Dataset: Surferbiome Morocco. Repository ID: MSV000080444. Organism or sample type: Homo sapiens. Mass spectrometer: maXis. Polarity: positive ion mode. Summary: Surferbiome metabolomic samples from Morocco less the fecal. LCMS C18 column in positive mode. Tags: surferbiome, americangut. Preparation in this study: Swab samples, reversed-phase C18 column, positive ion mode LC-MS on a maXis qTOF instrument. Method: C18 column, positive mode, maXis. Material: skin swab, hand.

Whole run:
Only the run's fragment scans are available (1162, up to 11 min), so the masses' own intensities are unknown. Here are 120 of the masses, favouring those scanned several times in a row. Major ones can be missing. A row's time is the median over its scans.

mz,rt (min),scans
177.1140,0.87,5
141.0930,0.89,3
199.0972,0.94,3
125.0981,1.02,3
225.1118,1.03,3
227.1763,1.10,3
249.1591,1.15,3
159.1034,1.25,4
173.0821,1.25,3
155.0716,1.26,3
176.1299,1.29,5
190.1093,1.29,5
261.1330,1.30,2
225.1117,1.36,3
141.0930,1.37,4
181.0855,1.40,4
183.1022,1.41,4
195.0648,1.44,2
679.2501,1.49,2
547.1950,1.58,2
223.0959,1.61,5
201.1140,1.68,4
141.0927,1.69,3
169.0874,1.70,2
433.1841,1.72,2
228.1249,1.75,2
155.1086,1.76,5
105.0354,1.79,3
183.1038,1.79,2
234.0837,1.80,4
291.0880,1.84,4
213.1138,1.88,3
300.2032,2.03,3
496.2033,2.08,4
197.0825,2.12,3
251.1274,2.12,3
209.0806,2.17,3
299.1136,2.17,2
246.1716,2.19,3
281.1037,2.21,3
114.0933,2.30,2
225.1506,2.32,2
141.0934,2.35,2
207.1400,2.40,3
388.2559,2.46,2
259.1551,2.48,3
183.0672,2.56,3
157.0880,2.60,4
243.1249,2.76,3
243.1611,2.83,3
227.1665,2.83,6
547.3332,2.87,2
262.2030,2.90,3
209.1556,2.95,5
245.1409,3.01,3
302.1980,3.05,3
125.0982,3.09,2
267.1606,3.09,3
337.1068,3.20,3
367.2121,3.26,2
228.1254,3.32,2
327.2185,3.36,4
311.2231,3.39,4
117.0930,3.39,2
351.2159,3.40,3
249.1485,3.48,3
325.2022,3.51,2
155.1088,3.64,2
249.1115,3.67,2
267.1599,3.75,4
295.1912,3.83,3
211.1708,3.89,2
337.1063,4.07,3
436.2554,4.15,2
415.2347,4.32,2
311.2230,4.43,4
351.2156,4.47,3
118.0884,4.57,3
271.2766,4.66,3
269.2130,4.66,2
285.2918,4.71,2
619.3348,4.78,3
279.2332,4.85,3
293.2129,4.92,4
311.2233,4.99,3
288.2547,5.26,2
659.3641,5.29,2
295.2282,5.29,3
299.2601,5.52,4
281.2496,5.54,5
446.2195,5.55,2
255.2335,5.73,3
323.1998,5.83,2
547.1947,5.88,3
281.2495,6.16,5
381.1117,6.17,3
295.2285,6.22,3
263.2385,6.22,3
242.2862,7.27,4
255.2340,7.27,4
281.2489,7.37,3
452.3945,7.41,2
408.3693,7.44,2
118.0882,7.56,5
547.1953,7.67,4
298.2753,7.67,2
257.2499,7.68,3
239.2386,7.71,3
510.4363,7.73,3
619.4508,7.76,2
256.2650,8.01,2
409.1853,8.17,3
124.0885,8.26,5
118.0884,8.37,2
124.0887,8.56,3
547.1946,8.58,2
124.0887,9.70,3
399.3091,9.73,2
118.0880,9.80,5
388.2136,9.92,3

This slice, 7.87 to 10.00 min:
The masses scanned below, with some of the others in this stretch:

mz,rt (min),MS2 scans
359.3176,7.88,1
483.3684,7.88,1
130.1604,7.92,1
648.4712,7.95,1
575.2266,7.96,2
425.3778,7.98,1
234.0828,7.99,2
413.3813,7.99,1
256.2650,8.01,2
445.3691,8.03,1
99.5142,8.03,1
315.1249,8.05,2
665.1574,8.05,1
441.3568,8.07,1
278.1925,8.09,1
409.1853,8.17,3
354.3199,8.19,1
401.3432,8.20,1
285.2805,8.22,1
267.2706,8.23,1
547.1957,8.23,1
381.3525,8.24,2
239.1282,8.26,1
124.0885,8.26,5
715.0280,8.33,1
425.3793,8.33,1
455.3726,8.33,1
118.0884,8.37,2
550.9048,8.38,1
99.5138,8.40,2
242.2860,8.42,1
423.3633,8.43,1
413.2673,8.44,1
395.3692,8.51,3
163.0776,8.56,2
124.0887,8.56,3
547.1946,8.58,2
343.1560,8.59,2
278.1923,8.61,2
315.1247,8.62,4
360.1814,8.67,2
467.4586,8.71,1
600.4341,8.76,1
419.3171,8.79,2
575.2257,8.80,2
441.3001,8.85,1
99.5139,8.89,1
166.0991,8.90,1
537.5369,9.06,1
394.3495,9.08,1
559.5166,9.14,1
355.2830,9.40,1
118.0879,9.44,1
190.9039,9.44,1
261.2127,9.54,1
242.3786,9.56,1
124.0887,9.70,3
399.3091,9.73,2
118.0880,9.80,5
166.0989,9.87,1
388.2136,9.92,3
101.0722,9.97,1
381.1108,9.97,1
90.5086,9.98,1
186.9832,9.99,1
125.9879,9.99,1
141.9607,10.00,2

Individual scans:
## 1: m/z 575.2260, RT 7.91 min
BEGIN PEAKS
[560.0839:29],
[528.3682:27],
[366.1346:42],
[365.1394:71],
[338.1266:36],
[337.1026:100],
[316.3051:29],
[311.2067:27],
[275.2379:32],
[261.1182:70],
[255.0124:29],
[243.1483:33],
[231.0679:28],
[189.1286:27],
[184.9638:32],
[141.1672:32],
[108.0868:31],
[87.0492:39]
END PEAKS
Tentative composition C31H36NaO9+. This scan alone may not settle the call.

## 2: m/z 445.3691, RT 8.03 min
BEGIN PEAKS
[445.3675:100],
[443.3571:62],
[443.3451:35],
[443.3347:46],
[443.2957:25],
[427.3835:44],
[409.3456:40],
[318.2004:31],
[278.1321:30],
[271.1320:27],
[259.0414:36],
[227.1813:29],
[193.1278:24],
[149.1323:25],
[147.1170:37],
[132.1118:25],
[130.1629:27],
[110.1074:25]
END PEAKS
Tentative composition C29H49O3+.

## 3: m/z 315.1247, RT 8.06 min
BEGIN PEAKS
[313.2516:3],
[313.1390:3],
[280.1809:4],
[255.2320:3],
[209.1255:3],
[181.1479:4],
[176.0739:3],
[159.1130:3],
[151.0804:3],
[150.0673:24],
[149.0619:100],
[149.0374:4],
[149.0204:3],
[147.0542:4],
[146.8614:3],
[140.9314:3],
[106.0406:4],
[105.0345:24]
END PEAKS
[M+H]+ of C18H18O5, probably Diethylene glycol dibenzoate, O=C(OCCOCCOC(=O)c1ccccc1)c1ccccc1. This scan alone may not settle the call.
Peak formulas, by exact mass:
  105.0345 C7H5O+ benzoyl
  149.0619 C9H9O2+
Candidates for C18H18O5 [M+H]+, with the chance of each:
  Diethylene glycol dibenzoate, O=C(OCCOCCOC(=O)c1ccccc1)c1ccccc1 83%
  something else 17%

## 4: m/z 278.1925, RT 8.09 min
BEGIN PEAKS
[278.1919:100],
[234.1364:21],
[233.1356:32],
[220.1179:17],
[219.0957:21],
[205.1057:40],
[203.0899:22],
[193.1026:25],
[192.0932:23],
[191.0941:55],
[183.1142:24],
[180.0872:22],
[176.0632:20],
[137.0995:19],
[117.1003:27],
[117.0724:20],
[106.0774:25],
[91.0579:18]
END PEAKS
Tentative composition C20H24N+. Much of the strong signal is not assigned to this ion.

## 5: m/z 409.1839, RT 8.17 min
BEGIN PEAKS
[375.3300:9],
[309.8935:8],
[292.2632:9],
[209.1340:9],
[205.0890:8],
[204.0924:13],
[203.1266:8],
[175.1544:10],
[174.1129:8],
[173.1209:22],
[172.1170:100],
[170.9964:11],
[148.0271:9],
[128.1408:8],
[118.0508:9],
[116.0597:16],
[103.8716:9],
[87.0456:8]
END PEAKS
By mass alone: 118.0508 C4H8NO3+, 87.0456 C4H7O2+.

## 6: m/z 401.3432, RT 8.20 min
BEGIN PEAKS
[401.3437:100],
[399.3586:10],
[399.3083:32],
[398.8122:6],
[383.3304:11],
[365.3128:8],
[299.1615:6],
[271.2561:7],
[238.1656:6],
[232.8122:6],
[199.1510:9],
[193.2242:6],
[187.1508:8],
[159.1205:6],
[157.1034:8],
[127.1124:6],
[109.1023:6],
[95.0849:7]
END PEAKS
Tentative composition C27H45O2+.

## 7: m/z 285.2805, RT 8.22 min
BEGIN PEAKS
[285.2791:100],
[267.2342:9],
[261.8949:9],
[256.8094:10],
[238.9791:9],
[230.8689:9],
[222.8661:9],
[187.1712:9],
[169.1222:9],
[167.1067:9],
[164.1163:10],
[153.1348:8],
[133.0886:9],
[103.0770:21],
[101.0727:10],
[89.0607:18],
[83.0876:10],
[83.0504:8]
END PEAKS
Tentative composition C18H37O2+.

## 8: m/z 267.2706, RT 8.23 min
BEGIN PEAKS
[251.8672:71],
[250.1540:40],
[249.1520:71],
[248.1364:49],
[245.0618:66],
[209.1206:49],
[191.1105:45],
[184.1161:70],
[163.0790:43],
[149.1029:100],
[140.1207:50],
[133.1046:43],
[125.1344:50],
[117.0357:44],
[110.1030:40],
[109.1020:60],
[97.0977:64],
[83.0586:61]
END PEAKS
Ion formula C18H35O+; adduct and structure open. This scan alone may not settle the call. Much of the strong signal is not assigned to this ion.

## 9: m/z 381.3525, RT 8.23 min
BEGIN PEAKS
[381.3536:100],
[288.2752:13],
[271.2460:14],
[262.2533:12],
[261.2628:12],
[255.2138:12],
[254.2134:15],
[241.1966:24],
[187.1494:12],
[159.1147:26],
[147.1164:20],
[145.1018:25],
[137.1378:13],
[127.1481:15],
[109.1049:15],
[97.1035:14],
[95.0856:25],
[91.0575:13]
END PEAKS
Tentative composition C28H45+. This scan alone may not settle the call.

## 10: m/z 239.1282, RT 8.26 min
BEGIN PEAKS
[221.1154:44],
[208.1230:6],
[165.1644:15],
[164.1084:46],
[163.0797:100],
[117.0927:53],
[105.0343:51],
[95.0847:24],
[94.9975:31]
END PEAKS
Tentative composition C13H19O4+.

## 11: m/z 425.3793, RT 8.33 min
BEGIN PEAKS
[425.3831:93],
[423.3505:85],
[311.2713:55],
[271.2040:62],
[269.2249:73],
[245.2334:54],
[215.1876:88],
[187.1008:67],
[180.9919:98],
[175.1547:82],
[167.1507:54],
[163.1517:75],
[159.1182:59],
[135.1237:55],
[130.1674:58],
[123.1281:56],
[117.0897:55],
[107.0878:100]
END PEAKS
Tentative composition C30H49O+. Much of the strong signal is not assigned to this ion.

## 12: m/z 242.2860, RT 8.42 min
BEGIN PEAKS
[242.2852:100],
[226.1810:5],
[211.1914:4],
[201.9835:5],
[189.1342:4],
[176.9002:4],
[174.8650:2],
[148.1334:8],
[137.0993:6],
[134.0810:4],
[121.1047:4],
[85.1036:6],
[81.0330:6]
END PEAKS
Tentative composition C16H36N+.

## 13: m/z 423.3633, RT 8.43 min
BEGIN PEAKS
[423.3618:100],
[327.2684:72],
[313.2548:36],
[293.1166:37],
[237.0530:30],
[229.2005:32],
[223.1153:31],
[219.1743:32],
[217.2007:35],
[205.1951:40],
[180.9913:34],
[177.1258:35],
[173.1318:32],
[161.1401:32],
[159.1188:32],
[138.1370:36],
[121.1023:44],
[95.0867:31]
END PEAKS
Tentative composition C30H47O+. This scan alone may not settle the call.

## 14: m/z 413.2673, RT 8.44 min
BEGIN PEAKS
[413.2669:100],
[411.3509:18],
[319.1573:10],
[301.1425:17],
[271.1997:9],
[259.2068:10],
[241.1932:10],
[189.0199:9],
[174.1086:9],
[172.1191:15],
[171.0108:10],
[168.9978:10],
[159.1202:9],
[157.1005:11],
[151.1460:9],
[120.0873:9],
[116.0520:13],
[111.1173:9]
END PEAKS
Tentative composition C24H38NaO4+. This scan alone may not settle the call.

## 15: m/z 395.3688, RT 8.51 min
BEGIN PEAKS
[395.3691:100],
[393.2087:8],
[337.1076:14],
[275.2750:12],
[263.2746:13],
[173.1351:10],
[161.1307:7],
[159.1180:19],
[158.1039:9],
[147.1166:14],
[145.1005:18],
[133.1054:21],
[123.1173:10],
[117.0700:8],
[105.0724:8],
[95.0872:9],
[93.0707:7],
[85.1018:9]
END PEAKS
Tentative composition C29H47+.

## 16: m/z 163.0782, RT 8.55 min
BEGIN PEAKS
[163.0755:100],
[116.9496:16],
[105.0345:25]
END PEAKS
Tentative composition C10H11O2+. This scan alone may not settle the call.
Peak formulas, by exact mass:
  105.0345 C7H5O+ loss of C3H6O
  163.0755 C10H11O2+ (precursor)
Candidates for C10H10O2 [M+H]+, with the chance of each:
  Benzoylacetone, CC(=O)CC(=O)c1ccccc1 18%
  Allyl benzoate, C=CCOC(=O)c1ccccc1 9%
  1-(7-methoxycyclohepta-1,3,4,6-tetraen-1-yl)ethanone, COC1=CC=C=CC=C1C(C)=O 6%
  something else 67%

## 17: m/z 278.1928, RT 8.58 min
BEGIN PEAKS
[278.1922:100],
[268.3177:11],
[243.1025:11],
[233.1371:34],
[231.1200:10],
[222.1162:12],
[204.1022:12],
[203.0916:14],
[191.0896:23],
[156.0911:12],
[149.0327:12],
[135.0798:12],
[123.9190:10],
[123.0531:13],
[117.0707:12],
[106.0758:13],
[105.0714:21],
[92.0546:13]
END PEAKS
Tentative composition C20H24N+. Much of the strong signal is not assigned to this ion.

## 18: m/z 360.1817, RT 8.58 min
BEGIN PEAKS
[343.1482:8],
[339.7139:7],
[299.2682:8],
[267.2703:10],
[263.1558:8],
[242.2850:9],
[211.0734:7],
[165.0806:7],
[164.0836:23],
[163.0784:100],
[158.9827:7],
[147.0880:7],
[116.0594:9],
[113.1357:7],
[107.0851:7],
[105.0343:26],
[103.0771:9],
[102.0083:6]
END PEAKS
Tentative composition C20H26NO5+.
Peak formulas, by exact mass:
  103.0771 C5H11O2+
  105.0343 C7H5O+
  107.0851 C8H11+
  163.0784 C10H11O2+

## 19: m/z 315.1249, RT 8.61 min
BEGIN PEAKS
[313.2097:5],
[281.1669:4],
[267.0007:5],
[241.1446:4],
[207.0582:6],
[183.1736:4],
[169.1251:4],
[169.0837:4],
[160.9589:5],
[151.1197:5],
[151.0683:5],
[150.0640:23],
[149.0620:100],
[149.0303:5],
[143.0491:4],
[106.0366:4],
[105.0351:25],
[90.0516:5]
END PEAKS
Likely formula C18H18O5 ([M+H]+, ion C18H19O5+). This scan alone may not settle the call.
Peak formulas, by exact mass:
  105.0351 C7H5O+
  143.0491 C10H7O+
  149.0620 C9H9O2+
Candidates for C18H18O5 [M+H]+, with the chance of each:
  Diethylene glycol dibenzoate, O=C(OCCOCCOC(=O)c1ccccc1)c1ccccc1 31%
  something else 69%

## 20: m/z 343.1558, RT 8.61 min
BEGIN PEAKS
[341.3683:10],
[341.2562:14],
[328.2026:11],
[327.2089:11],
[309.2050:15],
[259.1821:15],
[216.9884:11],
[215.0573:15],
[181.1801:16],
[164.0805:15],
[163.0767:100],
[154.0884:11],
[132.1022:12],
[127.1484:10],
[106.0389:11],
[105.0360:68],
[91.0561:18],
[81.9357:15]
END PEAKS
[M+H]+ of C20H22O5; a weak lead is Di(propylene glycol) dibenzoate, CC(COCC(C)OC(=O)c1ccccc1)OC(=O)c1ccccc1 or something close to it.
Peak formulas, by exact mass:
  91.0561 C7H7+
  105.0360 C7H5O+
  163.0767 C10H11O2+
Candidates for C20H22O5 [M+H]+, with the chance of each:
  Di(propylene glycol) dibenzoate, CC(COCC(C)OC(=O)c1ccccc1)OC(=O)c1ccccc1 43%
  2-(2-benzoyloxypropoxy)propyl benzoate, CC(COC(=O)c1ccccc1)OCC(C)OC(=O)c1ccccc1 22%
  3-(3-benzoyloxypropoxy)propyl benzoate, O=C(OCCCOCCCOC(=O)c1ccccc1)c1ccccc1 11%
  something else 24%

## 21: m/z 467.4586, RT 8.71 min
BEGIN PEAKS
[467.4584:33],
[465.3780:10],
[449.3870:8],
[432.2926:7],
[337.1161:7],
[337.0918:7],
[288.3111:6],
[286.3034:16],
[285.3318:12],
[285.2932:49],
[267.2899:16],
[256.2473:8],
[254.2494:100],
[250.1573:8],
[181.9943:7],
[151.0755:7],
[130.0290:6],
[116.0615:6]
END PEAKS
Candidate ion formulas, none certain: C29H59N2O2+ 0.21.

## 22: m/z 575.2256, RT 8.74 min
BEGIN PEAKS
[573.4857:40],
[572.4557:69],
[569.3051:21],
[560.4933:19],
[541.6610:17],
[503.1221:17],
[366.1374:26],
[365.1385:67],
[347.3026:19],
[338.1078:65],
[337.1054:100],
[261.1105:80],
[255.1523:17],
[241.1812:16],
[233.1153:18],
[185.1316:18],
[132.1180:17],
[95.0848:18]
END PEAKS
Tentative composition C31H36NaO9+. This scan alone may not settle the call.

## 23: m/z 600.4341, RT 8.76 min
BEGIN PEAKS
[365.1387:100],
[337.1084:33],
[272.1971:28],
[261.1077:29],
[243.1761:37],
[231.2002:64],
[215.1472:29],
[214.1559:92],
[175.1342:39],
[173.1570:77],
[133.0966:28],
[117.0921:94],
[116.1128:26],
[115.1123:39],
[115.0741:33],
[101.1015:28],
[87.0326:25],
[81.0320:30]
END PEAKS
By mass alone: 173.1570 C10H21O2+, 133.0966 C5H13N2O2+.

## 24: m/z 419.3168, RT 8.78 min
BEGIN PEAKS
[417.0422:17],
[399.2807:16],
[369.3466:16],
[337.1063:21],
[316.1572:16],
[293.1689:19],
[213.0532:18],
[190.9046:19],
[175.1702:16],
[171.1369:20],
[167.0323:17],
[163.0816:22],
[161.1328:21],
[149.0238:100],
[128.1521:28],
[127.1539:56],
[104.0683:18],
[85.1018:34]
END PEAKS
Tentative composition C26H43O4+. Much of the strong signal is not assigned to this ion.

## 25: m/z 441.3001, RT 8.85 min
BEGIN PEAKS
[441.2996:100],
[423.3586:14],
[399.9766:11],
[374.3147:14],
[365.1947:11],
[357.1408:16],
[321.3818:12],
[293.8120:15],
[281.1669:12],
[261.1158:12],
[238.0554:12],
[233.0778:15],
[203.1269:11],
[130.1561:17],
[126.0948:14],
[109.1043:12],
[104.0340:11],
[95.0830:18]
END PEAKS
Ion formula C26H42NaO4+; adduct and structure open. Another ion of the same compound would help confirm this.

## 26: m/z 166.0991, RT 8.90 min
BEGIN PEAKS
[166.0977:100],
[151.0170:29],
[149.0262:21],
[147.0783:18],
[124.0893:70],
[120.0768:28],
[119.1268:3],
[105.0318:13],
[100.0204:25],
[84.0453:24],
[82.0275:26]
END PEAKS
Tentative composition C8H12N3O+. This scan alone may not settle the call.

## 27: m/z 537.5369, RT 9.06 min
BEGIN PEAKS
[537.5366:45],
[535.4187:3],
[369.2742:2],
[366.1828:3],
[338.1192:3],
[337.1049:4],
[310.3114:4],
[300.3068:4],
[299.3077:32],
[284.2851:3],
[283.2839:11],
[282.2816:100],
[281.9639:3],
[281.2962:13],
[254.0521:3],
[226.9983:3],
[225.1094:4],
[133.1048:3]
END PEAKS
[M+H]+ of C34H68N2O2; a weak lead is N-[2-(hexadecanoylamino)ethyl]hexadecanamide, CCCCCCCCCCCCCCCC(=O)NCCNC(=O)CCCCCCCCCCCCCCC or something close to it.
Peak formulas, by exact mass:
  281.2962 C18H37N2+
  282.2816 C18H36NO+
  299.3077 C18H39N2O+
  310.3114 C20H40NO+
  537.5366 C34H69N2O2+ (precursor)

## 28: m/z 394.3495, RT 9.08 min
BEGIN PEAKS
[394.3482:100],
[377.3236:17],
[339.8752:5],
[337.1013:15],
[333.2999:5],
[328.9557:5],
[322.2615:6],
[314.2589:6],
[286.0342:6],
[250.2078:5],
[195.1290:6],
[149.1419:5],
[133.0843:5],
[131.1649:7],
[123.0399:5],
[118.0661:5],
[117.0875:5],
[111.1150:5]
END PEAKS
Precursor loses NH3 to 377.3236. By mass alone: 149.1419 C5H17N4O+.

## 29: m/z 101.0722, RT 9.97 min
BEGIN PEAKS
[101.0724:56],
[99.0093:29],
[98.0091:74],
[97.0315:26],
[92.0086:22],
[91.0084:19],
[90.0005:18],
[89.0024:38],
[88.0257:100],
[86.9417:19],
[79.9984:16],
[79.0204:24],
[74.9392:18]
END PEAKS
Tentative composition C4H9N2O+. The call may need more than this one scan. Much of the strong signal is not assigned to this ion.

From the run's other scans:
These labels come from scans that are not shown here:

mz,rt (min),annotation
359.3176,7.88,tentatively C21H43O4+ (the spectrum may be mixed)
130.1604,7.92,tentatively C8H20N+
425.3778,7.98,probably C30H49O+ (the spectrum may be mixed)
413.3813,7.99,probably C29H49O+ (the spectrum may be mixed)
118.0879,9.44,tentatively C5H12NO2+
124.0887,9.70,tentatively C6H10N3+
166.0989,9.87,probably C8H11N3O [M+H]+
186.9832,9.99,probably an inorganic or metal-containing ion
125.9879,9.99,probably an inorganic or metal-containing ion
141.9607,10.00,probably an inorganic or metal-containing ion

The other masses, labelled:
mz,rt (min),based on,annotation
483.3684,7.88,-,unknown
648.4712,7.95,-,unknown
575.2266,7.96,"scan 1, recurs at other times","tentatively C31H36NaO9+ (perhaps background, or a peak's tail)"
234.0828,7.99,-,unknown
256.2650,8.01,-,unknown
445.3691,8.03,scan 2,tentatively C29H49O3+
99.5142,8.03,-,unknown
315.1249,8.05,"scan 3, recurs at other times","likely Diethylene glycol dibenzoate, C18H18O5 [M+H]+, usually a lab contaminant (perhaps background, or a peak's tail)"
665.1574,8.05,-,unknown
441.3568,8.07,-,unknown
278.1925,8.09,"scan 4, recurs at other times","tentatively C20H24N+ (the spectrum may be mixed) (perhaps background, or a peak's tail)"
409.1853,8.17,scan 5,unknown
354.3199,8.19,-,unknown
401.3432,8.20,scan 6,tentatively C27H45O2+
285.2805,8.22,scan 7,tentatively C18H37O2+
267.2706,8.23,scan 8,probably C18H35O+ (the spectrum may be mixed)
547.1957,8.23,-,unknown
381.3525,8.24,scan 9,tentatively C28H45+
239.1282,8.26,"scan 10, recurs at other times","tentatively C13H19O4+ (perhaps background, or a peak's tail)"
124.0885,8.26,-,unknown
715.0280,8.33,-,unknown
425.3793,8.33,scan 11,tentatively C30H49O+ (the spectrum may be mixed)
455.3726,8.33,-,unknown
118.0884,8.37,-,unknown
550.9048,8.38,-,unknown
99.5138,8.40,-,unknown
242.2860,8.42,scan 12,tentatively C16H36N+
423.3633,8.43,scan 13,tentatively C30H47O+
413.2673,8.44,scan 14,tentatively C24H38NaO4+
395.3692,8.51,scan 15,tentatively C29H47+
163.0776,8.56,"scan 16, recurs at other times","tentatively C10H11O2+ (perhaps background, or a peak's tail)"
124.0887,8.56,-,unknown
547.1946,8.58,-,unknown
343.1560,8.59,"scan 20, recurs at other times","tentatively Di(propylene glycol) dibenzoate or an isomer, C20H22O5 [M+H]+, usually a lab contaminant (perhaps background, or a peak's tail)"
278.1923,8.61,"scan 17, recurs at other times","tentatively C20H24N+ (the spectrum may be mixed) (perhaps background, or a peak's tail)"
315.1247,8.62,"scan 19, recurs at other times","probably C18H18O5 [M+H]+ (perhaps background, or a peak's tail)"
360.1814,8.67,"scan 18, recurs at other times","tentatively C20H26NO5+ (perhaps background, or a peak's tail)"
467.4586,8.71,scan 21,unknown
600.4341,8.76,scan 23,unknown
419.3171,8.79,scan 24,tentatively C26H43O4+ (the spectrum may be mixed)
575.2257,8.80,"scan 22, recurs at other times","tentatively C31H36NaO9+ (perhaps background, or a peak's tail)"
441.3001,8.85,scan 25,probably C26H42NaO4+
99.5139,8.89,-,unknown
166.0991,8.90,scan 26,tentatively C8H12N3O+
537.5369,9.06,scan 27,"tentatively N-[2-(hexadecanoylamino)ethyl]hexadecanamide or an isomer, C34H68N2O2 [M+H]+, usually a lab contaminant"
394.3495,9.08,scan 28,unknown
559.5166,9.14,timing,"probably [M+Na]+ of the molecule that gives 537.5369 (tentatively N-[2-(hexadecanoylamino)ethyl]hexadecanamide or an isomer), usually a lab contaminant"
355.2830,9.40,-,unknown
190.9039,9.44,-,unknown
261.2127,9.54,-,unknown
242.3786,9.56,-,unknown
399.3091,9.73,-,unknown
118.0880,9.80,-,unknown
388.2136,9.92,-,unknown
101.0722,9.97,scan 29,tentatively C4H9N2O+ (the spectrum may be mixed)
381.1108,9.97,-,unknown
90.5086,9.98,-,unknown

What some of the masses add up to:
- At 9.06 min, 2 masses probably come from one molecule, tentatively N-[2-(hexadecanoylamino)ethyl]hexadecanamide or an isomer (C34H68N2O2), usually a lab contaminant: 537.5369 [M+H]+ and 559.5166 [M+Na]+.